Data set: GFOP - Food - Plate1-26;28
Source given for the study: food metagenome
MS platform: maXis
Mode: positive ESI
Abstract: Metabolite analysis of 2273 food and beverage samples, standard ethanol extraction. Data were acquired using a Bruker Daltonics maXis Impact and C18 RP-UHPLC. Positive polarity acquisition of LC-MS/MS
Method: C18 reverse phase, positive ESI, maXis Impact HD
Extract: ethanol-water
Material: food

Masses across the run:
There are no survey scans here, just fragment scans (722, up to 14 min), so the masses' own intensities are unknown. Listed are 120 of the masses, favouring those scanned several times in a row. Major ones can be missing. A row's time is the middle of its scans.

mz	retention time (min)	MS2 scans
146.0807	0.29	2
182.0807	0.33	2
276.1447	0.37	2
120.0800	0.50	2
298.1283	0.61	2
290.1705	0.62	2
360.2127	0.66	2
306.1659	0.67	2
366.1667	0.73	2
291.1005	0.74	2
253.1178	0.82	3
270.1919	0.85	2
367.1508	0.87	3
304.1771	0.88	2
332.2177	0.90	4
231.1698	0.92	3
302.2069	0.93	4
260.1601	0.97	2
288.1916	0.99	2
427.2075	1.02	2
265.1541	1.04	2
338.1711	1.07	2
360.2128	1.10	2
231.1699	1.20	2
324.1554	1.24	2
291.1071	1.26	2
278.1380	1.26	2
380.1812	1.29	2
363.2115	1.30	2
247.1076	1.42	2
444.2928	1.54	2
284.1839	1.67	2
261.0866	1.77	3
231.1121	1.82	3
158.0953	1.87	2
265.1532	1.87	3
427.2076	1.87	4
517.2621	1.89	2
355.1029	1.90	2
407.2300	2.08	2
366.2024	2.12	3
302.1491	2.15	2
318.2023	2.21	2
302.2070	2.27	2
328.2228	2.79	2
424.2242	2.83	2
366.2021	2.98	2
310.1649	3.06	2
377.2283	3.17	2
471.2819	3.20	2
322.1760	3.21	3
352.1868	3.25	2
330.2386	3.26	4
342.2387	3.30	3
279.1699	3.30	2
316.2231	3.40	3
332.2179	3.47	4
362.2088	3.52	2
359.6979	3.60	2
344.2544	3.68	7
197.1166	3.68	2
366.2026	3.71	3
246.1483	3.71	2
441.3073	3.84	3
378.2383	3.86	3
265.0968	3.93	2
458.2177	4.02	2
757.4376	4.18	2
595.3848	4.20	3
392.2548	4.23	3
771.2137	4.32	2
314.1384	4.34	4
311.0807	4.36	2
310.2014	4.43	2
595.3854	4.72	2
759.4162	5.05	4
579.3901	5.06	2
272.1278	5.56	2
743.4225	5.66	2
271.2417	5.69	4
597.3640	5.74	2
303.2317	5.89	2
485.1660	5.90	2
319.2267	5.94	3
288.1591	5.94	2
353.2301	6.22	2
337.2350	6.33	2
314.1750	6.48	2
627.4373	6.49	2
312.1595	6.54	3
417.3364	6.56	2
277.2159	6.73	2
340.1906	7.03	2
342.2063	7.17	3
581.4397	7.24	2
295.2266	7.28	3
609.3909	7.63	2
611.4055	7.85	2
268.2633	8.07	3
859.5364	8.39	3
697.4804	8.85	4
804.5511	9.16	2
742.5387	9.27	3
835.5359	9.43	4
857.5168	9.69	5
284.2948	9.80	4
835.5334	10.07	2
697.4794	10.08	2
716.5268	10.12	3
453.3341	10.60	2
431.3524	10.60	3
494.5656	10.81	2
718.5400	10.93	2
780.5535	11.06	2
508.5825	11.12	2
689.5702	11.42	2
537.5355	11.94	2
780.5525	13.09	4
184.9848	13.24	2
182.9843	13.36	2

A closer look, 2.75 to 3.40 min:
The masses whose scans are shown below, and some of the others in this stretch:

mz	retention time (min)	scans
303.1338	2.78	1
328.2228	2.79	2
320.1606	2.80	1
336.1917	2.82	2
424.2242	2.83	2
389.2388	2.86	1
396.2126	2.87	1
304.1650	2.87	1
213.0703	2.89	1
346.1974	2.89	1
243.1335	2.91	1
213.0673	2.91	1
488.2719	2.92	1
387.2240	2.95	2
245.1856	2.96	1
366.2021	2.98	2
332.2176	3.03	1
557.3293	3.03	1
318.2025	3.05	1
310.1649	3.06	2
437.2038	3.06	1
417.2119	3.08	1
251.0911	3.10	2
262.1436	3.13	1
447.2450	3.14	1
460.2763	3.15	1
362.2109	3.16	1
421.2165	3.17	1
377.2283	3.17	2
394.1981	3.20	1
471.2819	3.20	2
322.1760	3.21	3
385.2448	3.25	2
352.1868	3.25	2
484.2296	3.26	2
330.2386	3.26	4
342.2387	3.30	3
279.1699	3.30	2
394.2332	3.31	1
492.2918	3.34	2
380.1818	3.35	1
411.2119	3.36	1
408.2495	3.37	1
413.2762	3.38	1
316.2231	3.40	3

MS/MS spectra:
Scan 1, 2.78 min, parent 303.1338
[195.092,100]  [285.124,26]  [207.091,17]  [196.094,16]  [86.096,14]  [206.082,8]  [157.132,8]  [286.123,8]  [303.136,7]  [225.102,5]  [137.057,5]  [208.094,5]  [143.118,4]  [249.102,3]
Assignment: [M+H]+ of C16H18N2O4; best candidate, uncertain: Aspergillspin B, OCC(O)C(O)CC(O)c1nccc2c1[nH]c1ccccc12.
Ranked candidates for C16H18N2O4 [M+H]+:
  Aspergillspin B, OCC(O)C(O)CC(O)c1nccc2c1[nH]c1ccccc12 (61%)
  none of these (39%)
Peaks:
  225.102 = C14H13N2O+ loss of C2H6O3
  207.091 = C14H11N2+
  195.092 = C13H11N2+
  86.096 = C5H12N+

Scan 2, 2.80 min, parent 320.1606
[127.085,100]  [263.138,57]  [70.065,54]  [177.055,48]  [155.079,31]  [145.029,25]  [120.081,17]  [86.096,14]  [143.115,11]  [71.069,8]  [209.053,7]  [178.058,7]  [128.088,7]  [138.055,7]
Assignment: Likely Gly-Pro-Phe, NCC(=O)N1CCCC1C(=O)NC(Cc1ccccc1)C(=O)O or a close isomer (C16H21N3O4, [M+H]+). Likely class: Polypeptides.
Peaks:
  263.138 = C14H19N2O3+ loss of C2H3NO
  138.055 = C7H8NO2+
  127.085 = C6H11N2O+
  120.081 = C8H10N+
  86.096 = C5H12N+
  70.065 = C4H8N+

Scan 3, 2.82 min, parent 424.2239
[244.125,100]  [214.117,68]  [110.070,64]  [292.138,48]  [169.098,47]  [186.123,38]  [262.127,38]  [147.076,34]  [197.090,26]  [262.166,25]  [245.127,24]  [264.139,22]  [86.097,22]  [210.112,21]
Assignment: Small ions: 110.070 C5H8N3+, 86.097 C5H12N+. Possible markers: 110.070 (histidine immonium), 86.097 (leucine or isoleucine immonium). No formula scored well. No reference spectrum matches.

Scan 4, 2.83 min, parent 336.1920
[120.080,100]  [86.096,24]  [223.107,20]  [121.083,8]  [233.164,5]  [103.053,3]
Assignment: Ion C17H26N3O4+, likely [M+H]+ of C17H25N3O4; structure open.
Ranked candidates for C17H25N3O4 [M+H]+:
  Phe-Leu-Gly, CC(C)CC(NC(=O)C(N)Cc1ccccc1)C(=O)NCC(=O)O (11%)
  Phe-Ile-Gly, CCC(C)C(NC(=O)C(N)Cc1ccccc1)C(=O)NCC(=O)O (10%)
  none of these (79%)
Peaks:
  233.164 = C14H21N2O+
  223.107 = C11H15N2O3+
  120.080 = C8H10N+
  86.096 = C5H12N+

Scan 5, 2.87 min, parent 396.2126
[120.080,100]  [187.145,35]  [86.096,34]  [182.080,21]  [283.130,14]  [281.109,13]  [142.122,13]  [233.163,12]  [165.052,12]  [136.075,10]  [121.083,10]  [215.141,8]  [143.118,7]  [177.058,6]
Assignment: Best ion formula, uncertain: C19H30N3O6+. Another ion of the same compound would help confirm this.
Peaks:
  233.163 = C14H21N2O+
  182.080 = C9H12NO3+
  165.052 = C7H7N3O2+•
  143.118 = C7H15N2O+
  142.122 = C8H16NO+
  136.075 = C8H10NO+
  120.080 = C8H10N+
  86.096 = C5H12N+

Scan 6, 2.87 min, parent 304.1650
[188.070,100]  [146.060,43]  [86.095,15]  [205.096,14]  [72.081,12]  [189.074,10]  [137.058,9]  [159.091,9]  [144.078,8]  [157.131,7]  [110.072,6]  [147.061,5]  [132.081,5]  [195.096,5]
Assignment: Tentatively Val-trp, CC(C)C(N)C(=O)NC(Cc1c[nH]c2ccccc12)C(=O)O or a related isomer (C16H21N3O3, [M+H]+). Likely class: Carboxylic acids and derivatives.
Peaks:
  205.096 = C11H13N2O2+ loss of C5H9NO
  188.070 = C11H10NO2+
  159.091 = C10H11N2+
  132.081 = C9H10N+
  86.095 = C5H12N+
  72.081 = C4H10N+

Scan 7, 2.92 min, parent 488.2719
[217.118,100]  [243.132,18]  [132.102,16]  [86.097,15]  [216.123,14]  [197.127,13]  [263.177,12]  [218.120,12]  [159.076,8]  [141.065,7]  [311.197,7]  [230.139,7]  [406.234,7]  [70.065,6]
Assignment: Best ion formula, uncertain: C21H38N5O8+. This scan alone may not settle the call.
Ranked candidates for C21H37N5O8 [M+H]+:
  CC(C)CC(NC(=O)C(NC(=O)C(CCC(N)=O)NC(=O)C(N)CCC(=O)O)C(C)C)C(=O)O (in silico) (8%)
  CCC(C)C(NC(=O)C(NC(=O)C(CCC(N)=O)NC(=O)C(N)CCC(=O)O)C(C)C)C(=O)O (in silico) (3%)
  none of these (89%)
Peaks:
  243.132 = C11H19N2O4+
  230.139 = C12H16N5+
  217.118 = C9H17N2O4+
  197.127 = C10H17N2O2+
  159.076 = C6H11N2O3+
  141.065 = C6H9N2O2+
  132.102 = C6H14NO2+
  86.097 = C5H12N+
  70.065 = C4H8N+

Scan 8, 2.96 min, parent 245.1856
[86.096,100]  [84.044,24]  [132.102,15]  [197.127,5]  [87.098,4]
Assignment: Likely Leucylleucine, CC(C)CC(N)C(=O)NC(CC(C)C)C(=O)O or a close isomer (C12H24N2O3, [M+H]+).
Ranked candidates for C12H24N2O3 [M+H]+:
  Leucylleucine, CC(C)CC(N)C(=O)NC(CC(C)C)C(=O)O (23%)
  H-Leu-Ile-OH, CCC(C)C(NC(=O)C(N)CC(C)C)C(=O)O (11%)
  H-Ile-Leu-OH, CCC(C)C(N)C(=O)NC(CC(C)C)C(=O)O (6%)
  Isoleucylisoleucine, CCC(C)C(N)C(=O)NC(C(=O)O)C(C)CC (3%)
  none of these (57%)
Peaks:
  197.127 = C10H17N2O2+
  132.102 = C6H14NO2+
  86.096 = C5H12N+
  84.044 = C4H6NO+

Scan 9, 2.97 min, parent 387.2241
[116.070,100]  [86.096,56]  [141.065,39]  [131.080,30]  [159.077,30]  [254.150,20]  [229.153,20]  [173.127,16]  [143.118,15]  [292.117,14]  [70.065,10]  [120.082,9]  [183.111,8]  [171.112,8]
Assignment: Ion C17H31N4O6+, likely [M+H]+ of C17H30N4O6; structure open.
Peaks:
  229.153 = C11H21N2O3+
  183.111 = C9H15N2O2+
  173.127 = C8H17N2O2+
  171.112 = C8H15N2O2+
  159.077 = C6H11N2O3+
  143.118 = C7H15N2O+
  141.065 = C6H9N2O2+
  131.080 = C5H11N2O2+
  116.070 = C5H10NO2+
  86.096 = C5H12N+
  70.065 = C4H8N+

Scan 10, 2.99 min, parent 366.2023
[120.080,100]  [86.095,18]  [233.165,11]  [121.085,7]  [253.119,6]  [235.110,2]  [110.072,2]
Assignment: Ion C18H28N3O5+, likely [M+H]+ of C18H27N3O5; structure open. Likely class: Polypeptides.
Ranked candidates for C18H27N3O5 [M+H]+:
  Phe-Leu-Ser, CC(C)CC(NC(=O)C(N)Cc1ccccc1)C(=O)NC(CO)C(=O)O (7%)
  Phe-Ile-Ser, CCC(C)C(NC(=O)C(N)Cc1ccccc1)C(=O)NC(CO)C(=O)O (5%)
  none of these (88%)
Peaks:
  120.080 = C8H10N+
  86.095 = C5H12N+

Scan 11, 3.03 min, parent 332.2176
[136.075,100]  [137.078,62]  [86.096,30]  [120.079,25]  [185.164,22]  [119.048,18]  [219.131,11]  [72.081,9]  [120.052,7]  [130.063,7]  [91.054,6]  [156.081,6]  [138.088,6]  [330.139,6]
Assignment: Best ion formula, uncertain: C15H30N3O5+. This spectrum alone may not be enough to confirm it.
Peaks:
  185.164 = C10H21N2O+
  136.075 = C8H10NO+
  119.048 = C8H7O+
  91.054 = C7H7+
  86.096 = C5H12N+
  72.081 = C4H10N+

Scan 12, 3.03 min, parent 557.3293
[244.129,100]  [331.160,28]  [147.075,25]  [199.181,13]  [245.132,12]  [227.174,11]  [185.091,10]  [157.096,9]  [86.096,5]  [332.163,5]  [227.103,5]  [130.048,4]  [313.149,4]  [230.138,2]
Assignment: Best ion formula, uncertain: C25H45N6O8+.
Peaks:
  331.160 = C13H23N4O6+
  313.149 = C13H21N4O5+
  244.129 = C10H18N3O4+
  227.174 = C12H23N2O2+
  185.091 = C8H13N2O3+
  157.096 = C7H13N2O2+
  147.075 = C5H11N2O3+
  86.096 = C5H12N+

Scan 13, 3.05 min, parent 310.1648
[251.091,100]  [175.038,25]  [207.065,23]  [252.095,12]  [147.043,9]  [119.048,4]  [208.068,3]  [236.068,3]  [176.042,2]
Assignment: Putatively Sinapine (C16H24NO5, [M]+): COc1cc(C=CC(=O)OCC[N+](C)(C)C)cc(OC)c1O.
Peaks:
  251.091 = C13H15O5+ from *CCOC(=O)C=Cc1cc(OC)c(O)c(OC)c1
  207.065 = C11H11O4+ from *C(=O)C=Cc1cc(OC)c(O)c(OC)c1
  147.043 = C9H7O2+ coumaroyl acylium
  119.048 = C8H7O+

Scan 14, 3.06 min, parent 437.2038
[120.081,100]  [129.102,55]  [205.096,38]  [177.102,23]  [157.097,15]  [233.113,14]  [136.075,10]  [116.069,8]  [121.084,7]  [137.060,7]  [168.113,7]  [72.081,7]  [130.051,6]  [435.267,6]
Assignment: Small ions: 129.102 C6H13N2O+, 120.081 C8H10N+, 72.081 C4H10N+. Possible markers: 120.081 (phenylalanine immonium). No formula scored well. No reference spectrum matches.

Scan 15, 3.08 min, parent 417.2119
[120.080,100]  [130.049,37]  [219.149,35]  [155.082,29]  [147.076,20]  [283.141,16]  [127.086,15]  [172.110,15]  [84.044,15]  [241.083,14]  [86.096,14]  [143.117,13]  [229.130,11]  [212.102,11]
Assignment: Small ions: 143.117 C7H15N2O+, 130.049 C5H8NO3+, 120.080 C8H10N+, 86.096 C5H12N+, 84.044 C4H6NO+. Possible markers: 120.080 (phenylalanine immonium). No formula scored well. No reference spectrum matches.

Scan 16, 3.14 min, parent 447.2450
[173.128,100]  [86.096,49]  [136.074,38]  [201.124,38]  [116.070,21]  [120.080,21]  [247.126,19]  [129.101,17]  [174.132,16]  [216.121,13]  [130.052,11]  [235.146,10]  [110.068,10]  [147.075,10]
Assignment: Ion C19H35N4O8+, likely [M+H]+ of C19H34N4O8; structure open. This scan alone may not settle the call.
Peaks:
  216.121 = C10H18NO4+
  201.124 = C12H15N3+•
  173.128 = C8H17N2O2+
  147.075 = C5H11N2O3+
  136.074 = C6H8N4+•
  130.052 = C8H6N2+•
  129.101 = C6H13N2O+
  120.080 = C8H10N+
  116.070 = C5H10NO2+
  86.096 = C5H12N+

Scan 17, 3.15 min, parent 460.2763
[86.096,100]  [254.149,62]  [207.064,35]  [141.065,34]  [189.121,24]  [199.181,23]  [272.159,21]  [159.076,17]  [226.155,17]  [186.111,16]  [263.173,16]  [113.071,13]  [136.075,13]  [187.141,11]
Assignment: Small ions: 159.076 C6H11N2O3+, 141.065 C6H9N2O2+, 136.075 C8H10NO+, 113.071 C5H9N2O+, 86.096 C5H12N+. Possible markers: 86.096 (leucine or isoleucine immonium). No formula scored well. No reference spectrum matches.

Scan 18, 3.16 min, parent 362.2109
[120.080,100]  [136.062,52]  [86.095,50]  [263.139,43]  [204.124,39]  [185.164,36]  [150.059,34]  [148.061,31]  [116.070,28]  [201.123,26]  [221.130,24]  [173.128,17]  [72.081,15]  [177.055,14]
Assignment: Best ion formula, uncertain: C16H32N3O4S+.
Ranked candidates for C16H31N3O4S [M+H]+:
  Val-Ile-Met, CCC(C)C(NC(=O)C(N)C(C)C)C(=O)NC(CCSC)C(=O)O (14%)
  Val-Leu-Met, CSCCC(NC(=O)C(CC(C)C)NC(=O)C(N)C(C)C)C(=O)O (5%)
  Ile-Val-Met, CCC(C)C(N)C(=O)NC(C(=O)NC(CCSC)C(=O)O)C(C)C (3%)
  none of these (78%)
Peaks:
  221.130 = C9H21N2O2S+
  201.123 = C9H17N2O3+
  185.164 = C10H21N2O+
  177.055 = C10H9O3+
  173.128 = C8H17N2O2+
  136.062 = C7H8N2O+•
  120.080 = C8H10N+
  116.070 = C5H10NO2+
  86.095 = C5H12N+
  72.081 = C4H10N+

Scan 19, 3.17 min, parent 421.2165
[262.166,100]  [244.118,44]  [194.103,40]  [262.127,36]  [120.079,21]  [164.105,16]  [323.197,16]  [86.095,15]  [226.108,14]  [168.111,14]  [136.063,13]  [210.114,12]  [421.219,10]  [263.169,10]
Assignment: Small ions: 86.095 C5H12N+. No formula scored well. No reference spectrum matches.

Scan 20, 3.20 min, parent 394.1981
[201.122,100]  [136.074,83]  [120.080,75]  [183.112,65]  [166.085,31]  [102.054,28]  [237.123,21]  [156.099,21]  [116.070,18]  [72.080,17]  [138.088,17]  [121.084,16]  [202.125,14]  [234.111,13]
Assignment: Likely Glu-Val-Phe, CC(C)C(NC(=O)C(N)CCC(=O)O)C(=O)NC(Cc1ccccc1)C(=O)O or a close isomer (C19H27N3O6, [M+H]+). Likely class: Polypeptides.
Peaks:
  237.123 = C12H17N2O3+
  234.111 = C13H16NO3+
  201.122 = C9H17N2O3+
  183.112 = C9H15N2O2+
  166.085 = C9H12NO2+
  120.080 = C8H10N+
  116.070 = C5H10NO2+
  102.054 = C4H8NO2+
  72.080 = C4H10N+

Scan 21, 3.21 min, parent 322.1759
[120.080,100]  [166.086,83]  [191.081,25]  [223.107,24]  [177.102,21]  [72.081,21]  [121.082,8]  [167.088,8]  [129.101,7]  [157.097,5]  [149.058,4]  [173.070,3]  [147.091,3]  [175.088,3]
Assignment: Tentatively Val-Gly-Phe, CC(C)C(N)C(=O)NCC(=O)NC(Cc1ccccc1)C(=O)O or a related isomer (C16H23N3O4, [M+H]+).
Peaks:
  223.107 = C11H15N2O3+ loss of C5H9NO
  191.081 = C10H11N2O2+
  177.102 = C10H13N2O+
  166.086 = C9H12NO2+
  149.058 = C9H9O2+
  129.101 = C6H13N2O+
  120.080 = C8H10N+
  72.081 = C4H10N+

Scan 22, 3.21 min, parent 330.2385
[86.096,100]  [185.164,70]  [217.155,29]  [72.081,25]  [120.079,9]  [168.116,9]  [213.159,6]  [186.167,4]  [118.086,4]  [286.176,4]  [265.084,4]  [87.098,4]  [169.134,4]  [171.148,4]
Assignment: Ion C16H32N3O4+, likely [M+H]+ of C16H31N3O4; structure open.
Ranked candidates for C16H31N3O4 [M+H]+:
  Leu-Val-Val, CC(C)CC(N)C(=O)NC(C(=O)NC(C(=O)O)C(C)C)C(C)C (11%)
  Ile-Val-Val, CCC(C)C(N)C(=O)NC(C(=O)NC(C(=O)O)C(C)C)C(C)C (5%)
  Val-Ile-Val, CCC(C)C(NC(=O)C(N)C(C)C)C(=O)NC(C(=O)O)C(C)C (5%)
  Val-Leu-Val, CC(C)CC(NC(=O)C(N)C(C)C)C(=O)NC(C(=O)O)C(C)C (3%)
  none of these (76%)
Peaks:
  213.159 = C11H21N2O2+
  185.164 = C10H21N2O+
  120.079 = C8H10N+
  118.086 = C5H12NO2+
  86.096 = C5H12N+
  72.081 = C4H10N+

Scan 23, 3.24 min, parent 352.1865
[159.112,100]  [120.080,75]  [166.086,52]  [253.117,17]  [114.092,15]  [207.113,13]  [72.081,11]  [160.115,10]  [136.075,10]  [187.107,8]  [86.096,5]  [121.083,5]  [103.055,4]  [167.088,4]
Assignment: Tentatively Val-Ser-Phe, CC(C)C(N)C(=O)NC(CO)C(=O)NC(Cc1ccccc1)C(=O)O or a related isomer (C17H25N3O5, [M+H]+). Likely class: Polypeptides.
Peaks:
  253.117 = C12H17N2O4+ loss of C5H9NO
  207.113 = C11H15N2O2+
  187.107 = C8H15N2O3+
  166.086 = C9H12NO2+
  159.112 = C7H15N2O2+
  136.075 = C8H10NO+
  120.080 = C8H10N+
  114.092 = C6H12NO+
  103.055 = C8H7+
  86.096 = C5H12N+
  72.081 = C4H10N+

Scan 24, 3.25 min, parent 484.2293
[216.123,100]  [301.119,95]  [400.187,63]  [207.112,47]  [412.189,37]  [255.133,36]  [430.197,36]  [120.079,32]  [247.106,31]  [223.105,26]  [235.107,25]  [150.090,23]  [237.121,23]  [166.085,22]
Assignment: Losses from the precursor: 3 H2O to 430.197. Small ions: 120.079 C8H10N+. Possible markers: 120.079 (phenylalanine immonium). No formula scored well. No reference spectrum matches.

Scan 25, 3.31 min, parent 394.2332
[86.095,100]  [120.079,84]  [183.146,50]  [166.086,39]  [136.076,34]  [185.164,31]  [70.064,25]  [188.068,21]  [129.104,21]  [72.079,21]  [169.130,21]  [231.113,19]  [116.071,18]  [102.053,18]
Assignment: Ion C20H32N3O5+, likely [M+H]+ of C20H31N3O5; structure open.
Ranked candidates for C20H31N3O5 [M+H]+:
  Leu-Val-Tyr, CC(C)CC(N)C(=O)NC(C(=O)NC(Cc1ccc(O)cc1)C(=O)O)C(C)C (6%)
  Val-Ile-Tyr, CCC(C)C(NC(=O)C(N)C(C)C)C(=O)NC(Cc1ccc(O)cc1)C(=O)O (6%)
  Ile-Val-Tyr, CCC(C)C(N)C(=O)NC(C(=O)NC(Cc1ccc(O)cc1)C(=O)O)C(C)C (5%)
  none of these (83%)
Peaks:
  231.113 = C13H15N2O2+
  185.164 = C10H21N2O+
  166.086 = C9H12NO2+
  136.076 = C8H10NO+
  120.079 = C8H10N+
  116.071 = C5H10NO2+
  86.095 = C5H12N+
  72.079 = C4H10N+
  70.064 = C4H8N+

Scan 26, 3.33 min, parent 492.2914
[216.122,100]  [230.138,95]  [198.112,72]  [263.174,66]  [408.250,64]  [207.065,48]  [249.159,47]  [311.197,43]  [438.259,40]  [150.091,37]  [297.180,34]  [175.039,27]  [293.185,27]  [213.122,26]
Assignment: Losses from the precursor: 3 H2O to 438.259. Small ions: 150.091 C9H12NO+. No formula scored well. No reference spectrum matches.

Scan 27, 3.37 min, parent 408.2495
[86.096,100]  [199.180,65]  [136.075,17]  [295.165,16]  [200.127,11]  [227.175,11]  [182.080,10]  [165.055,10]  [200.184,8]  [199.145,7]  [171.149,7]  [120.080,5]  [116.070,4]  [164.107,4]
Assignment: Tentatively Ile-Ile-Tyr, CCC(C)C(N)C(=O)NC(C(=O)NC(Cc1ccc(O)cc1)C(=O)O)C(C)CC or a related isomer (C21H33N3O5, [M+H]+). Likely class: Polypeptides.
Ranked candidates for C21H33N3O5 [M+H]+:
  Ile-Ile-Tyr, CCC(C)C(N)C(=O)NC(C(=O)NC(Cc1ccc(O)cc1)C(=O)O)C(C)CC (13%)
  Ile-Leu-Tyr, CCC(C)C(N)C(=O)NC(CC(C)C)C(=O)NC(Cc1ccc(O)cc1)C(=O)O (8%)
  Leu-Leu-Tyr, CC(C)CC(N)C(=O)NC(CC(C)C)C(=O)NC(Cc1ccc(O)cc1)C(=O)O (6%)
  Leu-Ile-Tyr, CCC(C)C(NC(=O)C(N)CC(C)C)C(=O)NC(Cc1ccc(O)cc1)C(=O)O (6%)
  none of these (67%)
Peaks:
  295.165 = C15H23N2O4+
  227.175 = C12H23N2O2+
  200.127 = C10H18NO3+
  199.180 = C11H23N2O+
  182.080 = C9H12NO3+
  171.149 = C9H19N2O+
  165.055 = C9H9O3+
  136.075 = C8H10NO+
  120.080 = C8H10N+
  116.070 = C5H10NO2+
  86.096 = C5H12N+

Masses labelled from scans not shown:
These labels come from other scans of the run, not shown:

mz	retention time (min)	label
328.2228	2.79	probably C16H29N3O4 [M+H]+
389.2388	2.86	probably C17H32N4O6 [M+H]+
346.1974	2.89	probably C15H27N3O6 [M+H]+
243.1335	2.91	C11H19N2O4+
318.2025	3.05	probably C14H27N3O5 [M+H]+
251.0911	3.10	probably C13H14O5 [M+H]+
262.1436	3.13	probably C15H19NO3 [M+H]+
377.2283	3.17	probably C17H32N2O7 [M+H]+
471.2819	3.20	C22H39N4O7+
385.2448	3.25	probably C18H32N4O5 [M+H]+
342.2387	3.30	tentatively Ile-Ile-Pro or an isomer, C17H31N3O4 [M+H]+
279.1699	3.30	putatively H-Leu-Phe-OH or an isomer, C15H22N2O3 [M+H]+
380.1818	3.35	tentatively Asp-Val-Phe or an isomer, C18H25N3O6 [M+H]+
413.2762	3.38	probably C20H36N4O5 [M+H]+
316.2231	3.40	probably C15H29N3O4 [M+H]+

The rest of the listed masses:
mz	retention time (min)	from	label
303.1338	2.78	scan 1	tentatively Aspergillspin B, C16H18N2O4 [M+H]+
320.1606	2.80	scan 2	likely Gly-Pro-Phe or an isomer, C16H21N3O4 [M+H]+
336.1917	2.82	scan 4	probably C17H25N3O4 [M+H]+
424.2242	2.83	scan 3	not assigned
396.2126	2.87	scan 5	tentatively C19H30N3O6+
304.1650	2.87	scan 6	tentatively Val-trp or an isomer, C16H21N3O3 [M+H]+
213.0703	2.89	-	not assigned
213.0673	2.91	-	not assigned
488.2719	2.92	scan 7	tentatively C21H38N5O8+
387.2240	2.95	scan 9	probably C17H30N4O6 [M+H]+
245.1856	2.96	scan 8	likely Leucylleucine or an isomer, C12H24N2O3 [M+H]+
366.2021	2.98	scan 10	probably C18H27N3O5 [M+H]+
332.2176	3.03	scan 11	tentatively C15H30N3O5+
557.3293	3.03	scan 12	tentatively C25H45N6O8+
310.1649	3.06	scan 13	putatively Sinapine, C16H24NO5 [M]+
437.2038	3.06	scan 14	not assigned
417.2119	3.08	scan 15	not assigned
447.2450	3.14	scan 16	probably C19H34N4O8 [M+H]+
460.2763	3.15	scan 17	not assigned
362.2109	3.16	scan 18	tentatively C16H32N3O4S+
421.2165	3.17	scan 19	not assigned
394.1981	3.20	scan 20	likely Glu-Val-Phe or an isomer, C19H27N3O6 [M+H]+
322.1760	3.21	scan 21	tentatively Val-Gly-Phe or an isomer, C16H23N3O4 [M+H]+
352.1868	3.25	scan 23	tentatively Val-Ser-Phe or an isomer, C17H25N3O5 [M+H]+
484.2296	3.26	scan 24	not assigned
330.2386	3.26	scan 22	probably C16H31N3O4 [M+H]+
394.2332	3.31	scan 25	probably C20H31N3O5 [M+H]+
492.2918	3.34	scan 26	not assigned
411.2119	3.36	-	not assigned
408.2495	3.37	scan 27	tentatively Ile-Ile-Tyr or an isomer, C21H33N3O5 [M+H]+